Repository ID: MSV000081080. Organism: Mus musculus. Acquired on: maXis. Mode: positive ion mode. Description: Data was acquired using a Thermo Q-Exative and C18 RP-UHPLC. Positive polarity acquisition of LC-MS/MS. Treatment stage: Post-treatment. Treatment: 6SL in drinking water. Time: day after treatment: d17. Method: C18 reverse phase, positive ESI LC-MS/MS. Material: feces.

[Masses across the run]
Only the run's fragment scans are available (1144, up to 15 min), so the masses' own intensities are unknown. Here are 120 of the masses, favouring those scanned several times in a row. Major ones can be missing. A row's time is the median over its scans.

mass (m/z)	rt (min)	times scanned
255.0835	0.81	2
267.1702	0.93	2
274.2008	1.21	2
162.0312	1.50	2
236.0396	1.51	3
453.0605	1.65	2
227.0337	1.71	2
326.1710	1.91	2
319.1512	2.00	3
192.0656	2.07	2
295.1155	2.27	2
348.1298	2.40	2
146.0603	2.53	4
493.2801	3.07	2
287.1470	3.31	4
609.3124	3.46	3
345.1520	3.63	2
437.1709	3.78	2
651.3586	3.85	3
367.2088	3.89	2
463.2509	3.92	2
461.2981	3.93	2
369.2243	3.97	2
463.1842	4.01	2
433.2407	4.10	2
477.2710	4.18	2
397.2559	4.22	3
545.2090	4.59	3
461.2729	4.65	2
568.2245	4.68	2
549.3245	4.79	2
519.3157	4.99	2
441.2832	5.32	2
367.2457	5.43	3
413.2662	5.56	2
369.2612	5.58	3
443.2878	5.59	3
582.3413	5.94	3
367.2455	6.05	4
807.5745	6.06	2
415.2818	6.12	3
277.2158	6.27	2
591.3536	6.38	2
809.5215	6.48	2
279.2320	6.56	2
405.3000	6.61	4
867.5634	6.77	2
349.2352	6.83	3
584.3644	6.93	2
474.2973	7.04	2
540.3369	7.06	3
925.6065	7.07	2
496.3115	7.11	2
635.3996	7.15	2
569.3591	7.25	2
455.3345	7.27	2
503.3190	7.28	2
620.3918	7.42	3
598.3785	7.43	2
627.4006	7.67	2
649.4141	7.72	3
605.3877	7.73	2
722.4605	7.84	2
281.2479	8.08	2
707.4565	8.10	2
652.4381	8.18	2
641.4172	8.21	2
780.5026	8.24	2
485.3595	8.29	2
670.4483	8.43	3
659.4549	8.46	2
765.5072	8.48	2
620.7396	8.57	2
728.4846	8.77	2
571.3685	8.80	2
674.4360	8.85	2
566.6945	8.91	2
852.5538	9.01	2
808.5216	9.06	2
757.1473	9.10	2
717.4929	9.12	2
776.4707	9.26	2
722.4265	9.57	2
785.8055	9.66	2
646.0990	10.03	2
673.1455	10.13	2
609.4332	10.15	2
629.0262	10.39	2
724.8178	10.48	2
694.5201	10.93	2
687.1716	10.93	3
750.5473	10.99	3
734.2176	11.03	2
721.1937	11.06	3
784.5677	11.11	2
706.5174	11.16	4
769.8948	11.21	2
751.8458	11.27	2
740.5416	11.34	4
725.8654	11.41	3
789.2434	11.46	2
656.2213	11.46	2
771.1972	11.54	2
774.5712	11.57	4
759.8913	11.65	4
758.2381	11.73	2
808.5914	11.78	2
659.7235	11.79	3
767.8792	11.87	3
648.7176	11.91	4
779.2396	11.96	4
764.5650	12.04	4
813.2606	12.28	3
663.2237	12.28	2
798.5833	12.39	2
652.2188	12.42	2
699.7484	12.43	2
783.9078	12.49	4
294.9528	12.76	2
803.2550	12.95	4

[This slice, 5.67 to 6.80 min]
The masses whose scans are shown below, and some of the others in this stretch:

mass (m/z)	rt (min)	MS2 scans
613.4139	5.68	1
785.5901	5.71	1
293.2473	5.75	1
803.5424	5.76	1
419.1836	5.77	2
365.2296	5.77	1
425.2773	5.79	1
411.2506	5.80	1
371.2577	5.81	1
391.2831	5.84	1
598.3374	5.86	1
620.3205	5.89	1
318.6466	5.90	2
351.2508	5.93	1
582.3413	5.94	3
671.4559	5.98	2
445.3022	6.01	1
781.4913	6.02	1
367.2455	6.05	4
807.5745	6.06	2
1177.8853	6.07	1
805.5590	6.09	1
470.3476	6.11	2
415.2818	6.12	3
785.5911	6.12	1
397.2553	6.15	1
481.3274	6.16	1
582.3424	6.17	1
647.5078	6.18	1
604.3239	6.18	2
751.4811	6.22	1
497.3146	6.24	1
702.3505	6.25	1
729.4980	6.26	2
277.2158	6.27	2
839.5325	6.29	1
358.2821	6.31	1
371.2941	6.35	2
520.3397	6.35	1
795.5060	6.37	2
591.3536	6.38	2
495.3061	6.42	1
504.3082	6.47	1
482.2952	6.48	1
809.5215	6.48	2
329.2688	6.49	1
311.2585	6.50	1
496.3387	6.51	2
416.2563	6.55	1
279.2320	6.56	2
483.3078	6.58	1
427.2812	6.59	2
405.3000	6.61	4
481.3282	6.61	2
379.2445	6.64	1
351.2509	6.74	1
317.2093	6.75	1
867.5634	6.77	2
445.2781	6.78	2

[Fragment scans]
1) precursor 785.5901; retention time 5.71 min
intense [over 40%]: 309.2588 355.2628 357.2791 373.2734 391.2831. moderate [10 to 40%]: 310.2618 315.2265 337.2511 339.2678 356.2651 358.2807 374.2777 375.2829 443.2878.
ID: Best ion formula, uncertain: C48H81O8+.
Fragment ions: 309.2588: C23H33+ | 337.2511: C24H33O+ | 339.2678: C24H35O+ | 355.2628: C24H35O2+ | 357.2791: C24H37O2+ | 373.2734: C24H37O3+ | 391.2831: C24H39O4+

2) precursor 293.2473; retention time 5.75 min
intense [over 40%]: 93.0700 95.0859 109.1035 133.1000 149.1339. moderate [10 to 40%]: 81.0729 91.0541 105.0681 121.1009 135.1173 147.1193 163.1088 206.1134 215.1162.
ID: Composition C19H33O2+; not identified further. Much of the strong signal is not assigned to this ion.

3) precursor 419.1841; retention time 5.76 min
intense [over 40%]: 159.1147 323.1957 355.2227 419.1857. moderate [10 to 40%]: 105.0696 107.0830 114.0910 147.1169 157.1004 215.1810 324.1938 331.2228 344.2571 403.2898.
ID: Fragments with one fitting formula: 157.1004 C12H13+, 147.1169 C11H15+, 105.0696 C8H9+.

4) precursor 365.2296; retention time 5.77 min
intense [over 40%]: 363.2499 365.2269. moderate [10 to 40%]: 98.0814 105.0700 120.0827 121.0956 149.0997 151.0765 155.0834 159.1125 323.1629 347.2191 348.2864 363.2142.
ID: Precursor loses H2O to 347.2191. Fragments with one fitting formula: 105.0700 C8H9+.

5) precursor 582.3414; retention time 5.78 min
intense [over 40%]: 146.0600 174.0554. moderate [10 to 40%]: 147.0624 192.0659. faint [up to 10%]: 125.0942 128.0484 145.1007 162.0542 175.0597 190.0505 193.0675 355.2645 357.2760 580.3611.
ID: C34H48NO7+; most likely C34H47NO7 as [M+H]+. No structure assigned. Class: Steroids and steroid derivatives. This scan alone may not settle the call.
Fragment ions: 128.0484: C9H6N+ | 145.1007: C11H13+ | 146.0600: C9H8NO+ | 162.0542: C9H8NO2+ | 174.0554: C10H8NO2+ | 190.0505: C10H8NO3+ | 192.0659: C10H10NO3+ | 355.2645: C24H35O2+
Possible structures for C34H47NO7 [M+H]+ (probability): CC(CCC(=O)O)C1CCC2C3C(O)CC4CC(OC(=O)CC5C(=O)Nc6ccccc65)CCC4(C)C3CC(O)C12C (in silico): 13% | something else: 87%

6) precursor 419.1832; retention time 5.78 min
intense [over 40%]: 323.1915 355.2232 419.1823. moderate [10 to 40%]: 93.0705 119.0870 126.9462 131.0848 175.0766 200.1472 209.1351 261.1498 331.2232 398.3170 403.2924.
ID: Fragments with one fitting formula: 131.0848 C10H11+, 93.0705 C7H9+.

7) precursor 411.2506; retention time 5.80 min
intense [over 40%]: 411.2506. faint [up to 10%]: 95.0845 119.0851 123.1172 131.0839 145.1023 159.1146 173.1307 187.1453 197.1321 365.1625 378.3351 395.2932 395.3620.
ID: Best ion formula, uncertain: C24H36NaO4+.

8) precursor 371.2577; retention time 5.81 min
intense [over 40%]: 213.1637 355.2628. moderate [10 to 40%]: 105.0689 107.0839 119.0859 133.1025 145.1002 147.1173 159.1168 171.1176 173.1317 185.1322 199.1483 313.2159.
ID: Composition C24H35O3+; not identified further. Class: Steroids and steroid derivatives.
Fragment ions: 105.0689: C8H9+ | 119.0859: C9H11+ | 145.1002: C11H13+ | 147.1173: C11H15+ | 159.1168: C12H15+ | 173.1317: C13H17+ | 185.1322: C14H17+ | 199.1483: C15H19+ | 213.1637: C16H21+ | 313.2159: C21H29O2+ (loss of C3H6O)

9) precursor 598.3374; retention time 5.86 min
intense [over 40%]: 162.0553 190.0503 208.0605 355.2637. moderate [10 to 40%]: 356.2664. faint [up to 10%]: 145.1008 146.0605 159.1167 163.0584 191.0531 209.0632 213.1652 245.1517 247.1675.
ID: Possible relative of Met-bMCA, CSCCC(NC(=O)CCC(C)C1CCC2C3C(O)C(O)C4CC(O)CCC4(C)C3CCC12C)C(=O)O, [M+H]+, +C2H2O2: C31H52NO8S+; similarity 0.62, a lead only.

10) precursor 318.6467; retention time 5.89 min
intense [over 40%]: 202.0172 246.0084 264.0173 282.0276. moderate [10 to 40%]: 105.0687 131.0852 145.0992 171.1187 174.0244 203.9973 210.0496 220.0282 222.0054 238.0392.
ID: No annotation.

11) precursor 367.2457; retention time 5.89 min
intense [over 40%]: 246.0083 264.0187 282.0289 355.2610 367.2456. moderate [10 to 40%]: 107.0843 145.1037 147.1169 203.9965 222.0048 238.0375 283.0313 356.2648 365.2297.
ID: Fragments with one fitting formula: 147.1169 C11H15+.

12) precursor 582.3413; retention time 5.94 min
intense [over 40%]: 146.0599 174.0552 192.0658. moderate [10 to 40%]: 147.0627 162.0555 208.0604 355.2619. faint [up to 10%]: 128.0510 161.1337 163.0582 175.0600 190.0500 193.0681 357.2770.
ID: Best ion formula, uncertain: C34H48NO7+. This scan alone may not settle the call.
Fragment ions: 146.0599: C9H8NO+ | 162.0555: C9H8NO2+ | 174.0552: C10H8NO2+ | 190.0500: C10H8NO3+ | 192.0658: C10H10NO3+ | 208.0604: C10H10NO4+ | 355.2619: C24H35O2+ | 357.2770: C24H37O2+

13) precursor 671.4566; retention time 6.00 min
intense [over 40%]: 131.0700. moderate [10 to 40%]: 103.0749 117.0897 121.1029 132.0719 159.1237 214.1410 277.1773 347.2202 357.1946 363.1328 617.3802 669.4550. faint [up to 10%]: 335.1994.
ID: Best ion formula, uncertain: C33H67O13+. This scan alone may not settle the call.
Fragment ions: 103.0749: C5H11O2+ | 131.0700: C6H11O3+ | 335.1994: C23H27O2+ | 347.2202: C21H31O4+
Possible structures for C33H66O13 [M+H]+ (probability): CC(O)COC(C)COC(C)COC(C)COC(C)COC(C)COC(C)COC(C)COC(C)COC(C)COCCC(=O)O: 11% | something else: 89%

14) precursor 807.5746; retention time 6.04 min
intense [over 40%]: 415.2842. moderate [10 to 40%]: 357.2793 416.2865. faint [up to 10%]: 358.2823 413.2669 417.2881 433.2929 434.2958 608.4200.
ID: Composition C48H80NaO8+; not identified further. Class: Steroids and steroid derivatives.
Fragment ions: 357.2793: C24H37O2+ | 415.2842: C26H39O4+

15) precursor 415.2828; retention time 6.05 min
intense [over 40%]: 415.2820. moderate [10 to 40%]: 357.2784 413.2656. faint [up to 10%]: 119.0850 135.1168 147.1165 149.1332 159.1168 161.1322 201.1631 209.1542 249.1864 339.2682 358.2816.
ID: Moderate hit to ChenoDeoxyCholic acid, CC(CCC(=O)O)C1CCC2C3C(O)CC4CC(O)CCC4(C)C3CCC12C; C24H40O4 as [M+Na]+. The formula is firmer than the structure. The spectrum does not separate it from Isodeoxycholic acid (CC(CCC(=O)O)C1CCC2C3C(O)CC4CCCCC4(C)C3CC(O)C12C). Compound class: Lipids and lipid-like molecules / Steroids and steroid derivatives.
Fragment ions: 119.0850: C9H11+ | 135.1168: C10H15+ | 147.1165: C11H15+ | 149.1332: C11H17+ | 159.1168: C12H15+ | 161.1322: C12H17+ | 201.1631: C15H21+ | 209.1542: C13H21O2+ | 357.2784: C24H37O2+ | 415.2820: precursor

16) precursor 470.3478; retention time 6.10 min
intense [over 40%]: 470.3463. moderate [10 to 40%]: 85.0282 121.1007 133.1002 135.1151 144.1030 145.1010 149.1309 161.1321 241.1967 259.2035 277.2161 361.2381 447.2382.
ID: Fragments are those of a acylcarnitine. Mass fits CAR 19:2;O2, C26H47NO6, as [M+H]+.
Fragment ions: 85.0282: C4H5O2+ | 121.1007: C9H13+ | 133.1002: C10H13+ | 145.1010: C11H13+ | 161.1321: C12H17+ | 277.2161: C18H29O2+ | 470.3463: precursor

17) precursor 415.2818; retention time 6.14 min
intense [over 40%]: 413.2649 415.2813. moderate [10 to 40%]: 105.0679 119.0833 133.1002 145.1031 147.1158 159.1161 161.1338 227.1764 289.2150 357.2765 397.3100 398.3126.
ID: Composition C24H40NaO4+; not identified further.

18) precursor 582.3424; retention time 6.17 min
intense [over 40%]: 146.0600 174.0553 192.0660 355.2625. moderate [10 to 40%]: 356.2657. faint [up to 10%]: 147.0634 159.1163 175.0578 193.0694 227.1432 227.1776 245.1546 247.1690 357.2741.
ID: C34H48NO7+; most likely C34H47NO7 as [M+H]+. No structure assigned. Class: Steroids and steroid derivatives. This scan alone may not settle the call.
Fragment ions: 146.0600: C9H8NO+ | 174.0553: C10H8NO2+ | 192.0660: C10H10NO3+ | 245.1546: C16H21O2+ | 355.2625: C24H35O2+
Possible structures for C34H47NO7 [M+H]+ (probability): CC(CCC(=O)O)C1CCC2C3C(O)CC4CC(OC(=O)CC5C(=O)Nc6ccccc65)CCC4(C)C3CC(O)C12C (in silico): 15% | something else: 85%

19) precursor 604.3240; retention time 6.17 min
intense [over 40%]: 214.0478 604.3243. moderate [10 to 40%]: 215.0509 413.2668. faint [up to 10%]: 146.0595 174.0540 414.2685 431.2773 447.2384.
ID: Elutes with scan 18, and together they fit one molecule, C34H47NO7, as [M+H]+ there and [M+Na]+ here. That would make the ion C34H47NNaO7+.
Fragment ions: 214.0478: C10H9NNaO3+ | 604.3243: precursor
Possible structures for C34H47NO7 [M+Na]+ (probability): CC(CCC(=O)O)C1CCC2C3C(O)CC4CC(OC(=O)CC5C(=O)Nc6ccccc65)CCC4(C)C3CC(O)C12C (in silico): 23% | something else: 77%

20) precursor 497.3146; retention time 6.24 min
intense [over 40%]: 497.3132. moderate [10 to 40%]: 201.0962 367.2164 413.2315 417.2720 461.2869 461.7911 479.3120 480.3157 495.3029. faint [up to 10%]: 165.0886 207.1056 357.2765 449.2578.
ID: No confident match or formula.

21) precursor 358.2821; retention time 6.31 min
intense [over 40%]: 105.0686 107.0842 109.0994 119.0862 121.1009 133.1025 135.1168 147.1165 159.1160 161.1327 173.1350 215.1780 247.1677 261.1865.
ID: Fragments with one fitting formula: 161.1327 C12H17+, 147.1165 C11H15+, 135.1168 C10H15+, 121.1009 C9H13+, 119.0862 C9H11+.

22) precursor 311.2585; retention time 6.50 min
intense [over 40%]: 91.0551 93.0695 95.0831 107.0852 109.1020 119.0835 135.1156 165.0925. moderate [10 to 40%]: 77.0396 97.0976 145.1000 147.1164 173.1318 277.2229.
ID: Composition C19H35O3+; not identified further. Much of the strong signal is not assigned to this ion.

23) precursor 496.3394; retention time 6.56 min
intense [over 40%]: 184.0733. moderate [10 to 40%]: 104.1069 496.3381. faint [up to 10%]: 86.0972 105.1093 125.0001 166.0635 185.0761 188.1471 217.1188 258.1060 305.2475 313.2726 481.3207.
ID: Fragments are those of a lysophosphatidylcholine. Mass fits LPC 16:0, C24H50NO7P, as [M+H]+.
Fragment ions: 86.0972: C5H12N+ | 104.1069: C5H14NO+ | 125.0001: C2H6O4P+ | 184.0733: C5H15NO4P+ | 313.2726: C19H37O3+ | 496.3381: precursor

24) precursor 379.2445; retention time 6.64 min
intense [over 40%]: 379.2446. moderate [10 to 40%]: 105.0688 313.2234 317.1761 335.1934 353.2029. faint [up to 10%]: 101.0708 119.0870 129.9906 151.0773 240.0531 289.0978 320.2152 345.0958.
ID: Fragments with one fitting formula: 105.0688 C8H9+, 101.0708 C4H9N2O+.

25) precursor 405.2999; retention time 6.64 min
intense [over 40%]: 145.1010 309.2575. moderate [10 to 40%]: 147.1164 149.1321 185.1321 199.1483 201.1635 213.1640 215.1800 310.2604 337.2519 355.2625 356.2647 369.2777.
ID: [M+H]+ of methyl (3alpha)-3-hydroxy-12-oxocholan-24-oate (C25H40O4); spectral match. COC(=O)CCC(C)C1CCC2C3CCC4CC(O)CCC4(C)C3CC(=O)C12C. (Steroids and steroid derivatives).
Fragment ions: 145.1010: C11H13+ | 147.1164: C11H15+ | 149.1321: C11H17+ | 185.1321: C14H17+ | 199.1483: C15H19+ | 201.1635: C15H21+ | 213.1640: C16H21+ | 215.1800: C16H23+ | 309.2575: C23H33+ | 337.2519: C24H33O+ | 355.2625: C24H35O2+ | 369.2777: C25H37O2+ (loss of 2 H2O)

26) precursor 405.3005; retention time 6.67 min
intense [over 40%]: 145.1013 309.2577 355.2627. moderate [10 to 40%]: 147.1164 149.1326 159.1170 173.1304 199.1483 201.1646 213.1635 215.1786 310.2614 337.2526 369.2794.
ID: methyl (3alpha)-3-hydroxy-12-oxocholan-24-oate, C25H40O4, [M+H]+, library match (level 2). SMILES COC(=O)CCC(C)C1CCC2C3CCC4CC(O)CCC4(C)C3CC(=O)C12C. Compound class: Steroids and steroid derivatives.
Fragment ions: 145.1013: C11H13+ | 147.1164: C11H15+ | 149.1326: C11H17+ | 159.1170: C12H15+ | 199.1483: C15H19+ | 213.1635: C16H21+ | 215.1786: C16H23+ | 309.2577: C23H33+ | 337.2526: C24H33O+ | 355.2627: C24H35O2+ | 369.2794: C25H37O2+ (loss of 2 H2O)

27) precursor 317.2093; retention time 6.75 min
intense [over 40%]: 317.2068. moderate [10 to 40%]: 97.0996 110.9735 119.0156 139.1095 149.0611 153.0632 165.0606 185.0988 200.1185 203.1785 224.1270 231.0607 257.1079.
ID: Best ion formula, uncertain: C18H30NaO3+. This scan alone may not settle the call. Much of the strong signal is not assigned to this ion.

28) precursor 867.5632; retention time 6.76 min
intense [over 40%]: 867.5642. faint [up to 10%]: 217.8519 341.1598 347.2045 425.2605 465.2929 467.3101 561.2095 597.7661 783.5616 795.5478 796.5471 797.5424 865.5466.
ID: Not annotated.

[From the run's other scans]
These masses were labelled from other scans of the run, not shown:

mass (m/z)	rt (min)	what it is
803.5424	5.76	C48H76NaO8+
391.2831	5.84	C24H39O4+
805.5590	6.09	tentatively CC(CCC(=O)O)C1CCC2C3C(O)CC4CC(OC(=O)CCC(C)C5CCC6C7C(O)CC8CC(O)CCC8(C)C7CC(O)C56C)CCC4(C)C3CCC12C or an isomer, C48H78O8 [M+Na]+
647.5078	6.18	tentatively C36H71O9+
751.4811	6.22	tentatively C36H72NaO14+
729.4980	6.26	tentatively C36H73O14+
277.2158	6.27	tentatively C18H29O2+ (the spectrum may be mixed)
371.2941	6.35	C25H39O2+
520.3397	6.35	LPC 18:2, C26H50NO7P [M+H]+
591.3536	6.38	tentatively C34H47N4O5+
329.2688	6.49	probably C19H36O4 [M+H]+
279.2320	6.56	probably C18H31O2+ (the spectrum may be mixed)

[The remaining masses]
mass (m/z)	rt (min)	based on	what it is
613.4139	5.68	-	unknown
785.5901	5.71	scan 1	tentatively C48H81O8+
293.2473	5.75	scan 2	probably C19H33O2+ (the spectrum may be mixed)
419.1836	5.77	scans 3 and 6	unknown
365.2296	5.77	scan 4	unknown
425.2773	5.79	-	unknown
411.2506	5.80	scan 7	tentatively C24H36NaO4+
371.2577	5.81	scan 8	C24H35O3+
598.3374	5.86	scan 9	unknown
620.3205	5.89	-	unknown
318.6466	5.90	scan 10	unknown
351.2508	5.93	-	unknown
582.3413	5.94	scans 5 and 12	probably C34H47NO7 [M+H]+
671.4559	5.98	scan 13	tentatively C33H67O13+
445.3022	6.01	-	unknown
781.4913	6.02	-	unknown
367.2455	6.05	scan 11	unknown
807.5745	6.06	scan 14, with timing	probably [2M+Na]+ of the molecule that gives 415.2818 (tentatively ChenoDeoxyCholic acid or an isomer)
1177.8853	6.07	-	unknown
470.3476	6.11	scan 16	CAR 19:2;O2, C26H47NO6 [M+H]+
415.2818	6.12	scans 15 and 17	tentatively ChenoDeoxyCholic acid or an isomer, C24H40O4 [M+Na]+
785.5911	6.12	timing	probably [2M+H]+ of the molecule that gives 415.2818 (tentatively ChenoDeoxyCholic acid or an isomer)
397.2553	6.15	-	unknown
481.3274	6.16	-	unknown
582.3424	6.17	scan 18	probably C34H47NO7 [M+H]+
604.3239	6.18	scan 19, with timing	probably [M+Na]+ of the molecule that gives 582.3424 (C34H47NO7)
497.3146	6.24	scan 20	unknown
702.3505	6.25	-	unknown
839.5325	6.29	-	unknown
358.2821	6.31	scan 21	unknown
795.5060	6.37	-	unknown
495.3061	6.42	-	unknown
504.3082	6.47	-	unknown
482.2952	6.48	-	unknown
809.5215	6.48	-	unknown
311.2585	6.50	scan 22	probably C19H35O3+ (the spectrum may be mixed)
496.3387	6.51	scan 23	LPC 16:0, C24H50NO7P [M+H]+
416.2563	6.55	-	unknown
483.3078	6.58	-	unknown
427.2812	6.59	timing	probably [M+Na]+ of the molecule that gives 405.3000 (C25H40O4)
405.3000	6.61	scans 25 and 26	putatively methyl (3alpha)-3-hydroxy-12-oxocholan-24-oate, C25H40O4 [M+H]+
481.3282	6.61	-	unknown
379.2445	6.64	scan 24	unknown
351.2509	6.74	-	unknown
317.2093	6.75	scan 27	tentatively C18H30NaO3+ (the spectrum may be mixed)
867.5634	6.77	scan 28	unknown
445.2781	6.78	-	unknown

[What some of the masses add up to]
- At 6.12 min, 3 masses probably come from one molecule, tentatively ChenoDeoxyCholic acid or an isomer (C24H40O4): 415.2818 [M+Na]+, 785.5911 [2M+H]+ and 807.5745 [2M+Na]+.
- At 6.17 min, 2 masses probably come from one molecule, C34H47NO7: 582.3424 [M+H]+ and 604.3239 [M+Na]+.
- At 6.61 min, 2 masses probably come from one molecule, putatively methyl (3alpha)-3-hydroxy-12-oxocholan-24-oate (C25H40O4): 405.3000 [M+H]+ and 427.2812 [M+Na]+.